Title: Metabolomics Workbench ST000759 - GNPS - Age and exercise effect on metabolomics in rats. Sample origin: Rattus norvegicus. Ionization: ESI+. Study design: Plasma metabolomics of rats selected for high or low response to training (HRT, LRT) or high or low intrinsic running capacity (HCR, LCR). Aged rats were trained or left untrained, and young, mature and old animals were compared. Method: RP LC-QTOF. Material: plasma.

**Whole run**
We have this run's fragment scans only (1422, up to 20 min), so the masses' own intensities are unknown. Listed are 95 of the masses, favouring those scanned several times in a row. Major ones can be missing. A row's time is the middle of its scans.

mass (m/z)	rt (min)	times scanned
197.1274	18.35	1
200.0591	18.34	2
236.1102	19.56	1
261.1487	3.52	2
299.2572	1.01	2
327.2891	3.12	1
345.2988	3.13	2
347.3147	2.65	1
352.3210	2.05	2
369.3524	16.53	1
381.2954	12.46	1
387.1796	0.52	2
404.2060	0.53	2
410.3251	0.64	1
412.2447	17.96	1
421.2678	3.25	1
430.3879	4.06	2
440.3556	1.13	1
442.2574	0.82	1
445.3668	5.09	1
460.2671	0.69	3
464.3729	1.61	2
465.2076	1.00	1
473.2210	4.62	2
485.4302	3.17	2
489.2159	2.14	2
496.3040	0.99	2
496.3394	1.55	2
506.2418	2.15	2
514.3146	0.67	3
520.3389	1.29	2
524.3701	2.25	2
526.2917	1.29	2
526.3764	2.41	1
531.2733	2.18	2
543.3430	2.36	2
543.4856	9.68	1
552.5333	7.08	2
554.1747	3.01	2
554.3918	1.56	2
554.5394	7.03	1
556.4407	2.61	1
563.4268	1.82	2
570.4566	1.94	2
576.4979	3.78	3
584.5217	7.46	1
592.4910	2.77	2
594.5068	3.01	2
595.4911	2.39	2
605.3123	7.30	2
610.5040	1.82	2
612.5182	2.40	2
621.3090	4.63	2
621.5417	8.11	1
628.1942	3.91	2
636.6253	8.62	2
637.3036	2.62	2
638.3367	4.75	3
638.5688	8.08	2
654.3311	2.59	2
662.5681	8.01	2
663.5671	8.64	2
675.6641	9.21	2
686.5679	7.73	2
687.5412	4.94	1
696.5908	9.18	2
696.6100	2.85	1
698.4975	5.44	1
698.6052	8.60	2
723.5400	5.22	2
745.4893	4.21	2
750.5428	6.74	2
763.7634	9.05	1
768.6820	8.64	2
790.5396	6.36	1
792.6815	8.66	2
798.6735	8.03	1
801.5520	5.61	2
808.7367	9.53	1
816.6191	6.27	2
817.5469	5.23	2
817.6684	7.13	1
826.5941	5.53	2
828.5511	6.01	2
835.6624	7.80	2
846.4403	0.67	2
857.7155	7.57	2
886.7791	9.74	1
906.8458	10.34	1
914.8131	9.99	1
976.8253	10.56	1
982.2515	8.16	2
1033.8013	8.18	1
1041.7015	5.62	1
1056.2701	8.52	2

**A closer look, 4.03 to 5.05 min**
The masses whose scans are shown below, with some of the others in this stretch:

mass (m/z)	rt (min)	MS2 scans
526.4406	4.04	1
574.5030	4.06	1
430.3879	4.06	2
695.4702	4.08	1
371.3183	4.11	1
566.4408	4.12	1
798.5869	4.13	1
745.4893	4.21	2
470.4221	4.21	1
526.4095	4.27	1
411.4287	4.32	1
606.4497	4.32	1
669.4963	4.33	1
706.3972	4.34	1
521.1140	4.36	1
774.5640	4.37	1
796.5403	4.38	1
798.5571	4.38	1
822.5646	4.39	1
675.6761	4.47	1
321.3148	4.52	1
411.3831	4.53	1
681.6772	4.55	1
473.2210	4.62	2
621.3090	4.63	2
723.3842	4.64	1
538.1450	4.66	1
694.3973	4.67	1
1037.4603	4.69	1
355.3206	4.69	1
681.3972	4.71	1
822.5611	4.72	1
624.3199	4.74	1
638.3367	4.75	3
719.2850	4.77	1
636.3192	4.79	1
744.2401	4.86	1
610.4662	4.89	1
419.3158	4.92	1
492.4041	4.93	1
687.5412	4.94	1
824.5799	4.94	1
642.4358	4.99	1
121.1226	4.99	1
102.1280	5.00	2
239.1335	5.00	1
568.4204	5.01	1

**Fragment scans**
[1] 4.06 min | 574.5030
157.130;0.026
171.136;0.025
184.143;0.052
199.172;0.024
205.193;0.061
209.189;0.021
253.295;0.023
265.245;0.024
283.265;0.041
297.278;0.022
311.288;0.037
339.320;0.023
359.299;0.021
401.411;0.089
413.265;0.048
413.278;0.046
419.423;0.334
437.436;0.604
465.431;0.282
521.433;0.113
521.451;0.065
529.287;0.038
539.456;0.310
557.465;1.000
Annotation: Tentative formulas, best first: C33H68NO6+, score 0.45. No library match.

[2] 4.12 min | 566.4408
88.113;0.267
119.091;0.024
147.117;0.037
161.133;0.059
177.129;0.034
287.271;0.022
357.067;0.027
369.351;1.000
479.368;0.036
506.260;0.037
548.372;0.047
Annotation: By mass alone: 161.133 C12H17+, 88.113 C5H14N+. No formula scored well. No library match.

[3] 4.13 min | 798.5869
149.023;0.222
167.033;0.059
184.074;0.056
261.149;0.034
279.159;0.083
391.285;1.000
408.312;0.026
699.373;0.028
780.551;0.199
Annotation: Ion formula probably C48H80NO8+. Another ion of the same compound would help confirm this. Confidence 0.70.
Annotated peaks: m/z 780.551 C48H76O8+•; m/z 391.285 C24H39O4+; m/z 279.159 C16H23O4+; m/z 167.033 C8H7O4+; m/z 149.023 C8H5O3+

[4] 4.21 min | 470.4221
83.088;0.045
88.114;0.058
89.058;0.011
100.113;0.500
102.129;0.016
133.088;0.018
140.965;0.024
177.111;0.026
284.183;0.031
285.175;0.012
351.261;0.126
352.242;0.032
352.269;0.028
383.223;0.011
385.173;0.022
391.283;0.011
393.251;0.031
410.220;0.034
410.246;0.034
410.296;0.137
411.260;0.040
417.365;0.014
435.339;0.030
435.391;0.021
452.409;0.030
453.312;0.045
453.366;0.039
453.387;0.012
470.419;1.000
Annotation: Ion formula probably C28H56NO4+. This scan alone may not settle the call. Confidence 0.78.
Annotated peaks: m/z 470.419 C28H56NO4+ (precursor); m/z 452.409 C28H54NO3+; m/z 100.113 C6H14N+

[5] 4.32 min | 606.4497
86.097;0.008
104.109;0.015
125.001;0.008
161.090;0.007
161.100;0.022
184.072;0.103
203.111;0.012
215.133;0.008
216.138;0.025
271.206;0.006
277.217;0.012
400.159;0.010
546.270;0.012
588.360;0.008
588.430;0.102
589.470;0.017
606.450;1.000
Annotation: LPC 24:1, C32H64NO7P, [M+H]+; lysophosphatidylcholine by its class-specific fragments.
Annotated peaks: m/z 606.450 C32H65NO7P+ (precursor); m/z 277.217 C18H29O2+; m/z 271.206 C19H27O+; m/z 216.138 C14H18NO+; m/z 125.001 C2H6O4P+; m/z 86.097 C5H12N+

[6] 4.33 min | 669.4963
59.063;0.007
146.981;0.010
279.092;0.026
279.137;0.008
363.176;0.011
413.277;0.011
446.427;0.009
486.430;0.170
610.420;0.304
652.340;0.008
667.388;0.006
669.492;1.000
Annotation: A weak lead: SM 30:1;O2, C35H71N2O6P, [M+Na]+. Confidence 0.52.
Annotated peaks: m/z 669.492 C35H71N2NaO6P+ (precursor); m/z 610.420 C32H62NNaO6P+

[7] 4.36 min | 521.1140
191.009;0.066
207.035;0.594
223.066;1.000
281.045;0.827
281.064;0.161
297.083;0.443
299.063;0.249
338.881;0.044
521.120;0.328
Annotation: Likely siloxane background ion. Confidence 0.95.

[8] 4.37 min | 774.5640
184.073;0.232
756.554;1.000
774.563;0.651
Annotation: Likely the lipid PC 34:2;O (C42H80NO9P, [M+H]+). Confidence 0.75.
Annotated peaks: m/z 774.563 C42H81NO9P+ (precursor); m/z 756.554 C42H79NO8P+; m/z 184.073 C5H15NO4P+

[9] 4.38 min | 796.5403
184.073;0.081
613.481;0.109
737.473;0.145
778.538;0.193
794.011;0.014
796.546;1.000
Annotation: Elutes with scan 8, and the two masses fit one molecule, C42H80NO9P, as [M+H]+ there and [M+Na]+ here. A weak lead: PC 34:2;O, C42H80NO9P, [M+Na]+. Another ion of the same compound would help confirm this. Confidence 0.69.
Annotated peaks: m/z 796.546 C42H80NNaO9P+ (precursor); m/z 778.538 C42H78NNaO8P+; m/z 737.473 C39H71NaO9P+

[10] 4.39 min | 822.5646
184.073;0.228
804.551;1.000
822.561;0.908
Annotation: Likely the lipid PC 38:6;O (C46H80NO9P, [M+H]+). Confidence 0.83.
Annotated peaks: m/z 822.561 C46H81NO9P+ (precursor); m/z 804.551 C46H79NO8P+; m/z 184.073 C5H15NO4P+

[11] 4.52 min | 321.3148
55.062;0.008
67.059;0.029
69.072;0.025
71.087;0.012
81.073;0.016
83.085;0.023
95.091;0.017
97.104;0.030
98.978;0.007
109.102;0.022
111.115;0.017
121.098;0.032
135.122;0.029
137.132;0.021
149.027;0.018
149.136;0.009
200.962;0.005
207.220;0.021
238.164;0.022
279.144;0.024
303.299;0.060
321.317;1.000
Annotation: Ion formula probably C22H41O+.

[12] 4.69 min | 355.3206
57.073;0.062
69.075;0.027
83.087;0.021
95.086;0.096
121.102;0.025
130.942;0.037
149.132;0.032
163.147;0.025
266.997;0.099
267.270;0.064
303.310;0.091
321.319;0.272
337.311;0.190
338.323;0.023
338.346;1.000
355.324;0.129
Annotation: Losses from the precursor: H2O to 337.311. By mass alone: 95.086 C7H11+. No formula scored well. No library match.

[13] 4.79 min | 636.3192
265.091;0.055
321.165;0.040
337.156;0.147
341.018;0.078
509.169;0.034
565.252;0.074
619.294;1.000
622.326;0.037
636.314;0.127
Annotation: Losses from the precursor: NH3 to 619.294. No formula scored well. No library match.

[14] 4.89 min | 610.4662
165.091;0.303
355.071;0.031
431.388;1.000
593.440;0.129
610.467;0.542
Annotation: [M+NH4]+ of C35H60O7; a weak lead is Cc1c(C)c2c(c(C)c1OC1OC(CO)C(O)C(O)C1O)CCC(C)(CCCC(C)CCCC(C)CCCC(C)C)O2 or something close to it. Confidence 0.68. Class: Prenol lipids.
Annotated peaks: m/z 610.467 C35H64NO7+ (precursor); m/z 593.440 C35H61O7+; m/z 431.388 C29H51O2+; m/z 165.091 C10H13O2+

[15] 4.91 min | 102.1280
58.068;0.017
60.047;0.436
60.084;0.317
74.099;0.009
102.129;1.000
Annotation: Ion formula probably C6H16N+.

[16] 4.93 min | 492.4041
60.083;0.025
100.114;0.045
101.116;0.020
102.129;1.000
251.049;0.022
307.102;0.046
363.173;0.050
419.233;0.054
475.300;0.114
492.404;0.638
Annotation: By mass alone: 102.129 C6H16N+. Tentative formulas, best first: C30H54NO4+, score 0.48. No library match.

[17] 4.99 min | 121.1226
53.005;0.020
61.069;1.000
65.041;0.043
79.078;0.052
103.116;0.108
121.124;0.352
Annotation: Ion formula probably C6H17O2+. Some main peaks are unassigned, so the spectrum may be mixed.

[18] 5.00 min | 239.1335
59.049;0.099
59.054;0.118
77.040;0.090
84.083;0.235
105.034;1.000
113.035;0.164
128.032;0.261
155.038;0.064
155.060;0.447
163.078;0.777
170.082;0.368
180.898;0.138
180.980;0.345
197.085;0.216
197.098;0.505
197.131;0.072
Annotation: By mass alone: 77.040 C6H5+. No formula scored well. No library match.

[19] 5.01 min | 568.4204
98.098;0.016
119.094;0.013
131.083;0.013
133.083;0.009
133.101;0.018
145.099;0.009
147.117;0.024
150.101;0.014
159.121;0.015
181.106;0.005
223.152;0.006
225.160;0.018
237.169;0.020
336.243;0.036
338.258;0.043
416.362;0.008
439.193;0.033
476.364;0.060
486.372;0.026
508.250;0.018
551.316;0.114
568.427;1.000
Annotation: By mass alone: 147.117 C11H15+, 133.101 C10H13+. No formula scored well. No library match.

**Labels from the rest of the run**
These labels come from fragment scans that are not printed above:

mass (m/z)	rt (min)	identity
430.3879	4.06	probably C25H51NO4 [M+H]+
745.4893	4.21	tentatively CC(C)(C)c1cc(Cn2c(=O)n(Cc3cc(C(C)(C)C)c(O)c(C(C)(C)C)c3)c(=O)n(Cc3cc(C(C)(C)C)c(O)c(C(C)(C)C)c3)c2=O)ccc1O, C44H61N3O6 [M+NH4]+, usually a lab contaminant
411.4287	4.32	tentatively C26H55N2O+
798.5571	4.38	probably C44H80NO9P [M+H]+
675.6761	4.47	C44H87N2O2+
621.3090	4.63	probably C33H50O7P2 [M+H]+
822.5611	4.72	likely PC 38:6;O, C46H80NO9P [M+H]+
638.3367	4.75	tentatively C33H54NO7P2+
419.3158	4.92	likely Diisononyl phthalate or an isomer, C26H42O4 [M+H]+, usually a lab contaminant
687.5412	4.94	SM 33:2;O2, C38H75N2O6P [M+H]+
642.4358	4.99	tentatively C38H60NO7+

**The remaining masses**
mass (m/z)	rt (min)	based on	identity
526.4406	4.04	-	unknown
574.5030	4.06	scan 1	unknown
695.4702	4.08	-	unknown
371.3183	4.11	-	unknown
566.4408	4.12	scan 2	unknown
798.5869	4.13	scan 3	tentatively C48H80NO8+
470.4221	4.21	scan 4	tentatively C28H56NO4+
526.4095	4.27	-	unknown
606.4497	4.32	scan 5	LPC 24:1, C32H64NO7P [M+H]+
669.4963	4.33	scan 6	tentatively SM 30:1;O2, C35H71N2O6P [M+Na]+
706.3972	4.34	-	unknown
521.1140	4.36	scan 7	probably a siloxane background ion
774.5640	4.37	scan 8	likely PC 34:2;O, C42H80NO9P [M+H]+
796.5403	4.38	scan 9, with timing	probably [M+Na]+ of the molecule that gives 774.5640 (likely PC 34:2;O)
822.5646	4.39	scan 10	likely PC 38:6;O, C46H80NO9P [M+H]+
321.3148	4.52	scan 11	tentatively C22H41O+
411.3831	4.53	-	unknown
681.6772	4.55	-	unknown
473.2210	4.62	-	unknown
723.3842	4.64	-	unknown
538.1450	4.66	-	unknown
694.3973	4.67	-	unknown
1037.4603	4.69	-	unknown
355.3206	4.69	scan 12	unknown
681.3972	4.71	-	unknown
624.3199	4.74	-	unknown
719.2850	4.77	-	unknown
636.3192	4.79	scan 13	unknown
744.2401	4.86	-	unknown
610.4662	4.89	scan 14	tentatively Cc1c(C)c2c(c(C)c1OC1OC(CO)C(O)C(O)C1O)CCC(C)(CCCC(C)CCCC(C)CCCC(C)C)O2 or an isomer, C35H60O7 [M+NH4]+
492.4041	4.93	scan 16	unknown
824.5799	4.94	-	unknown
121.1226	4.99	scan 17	tentatively C6H17O2+ (the spectrum may be mixed)
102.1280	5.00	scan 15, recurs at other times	tentatively C6H16N+ (perhaps background, or a peak's tail)
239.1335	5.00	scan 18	unknown
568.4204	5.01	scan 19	unknown

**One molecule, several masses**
- At 4.37 min, 2 masses probably come from one molecule, likely PC 34:2;O (C42H80NO9P): 774.5640 [M+H]+ and 796.5403 [M+Na]+.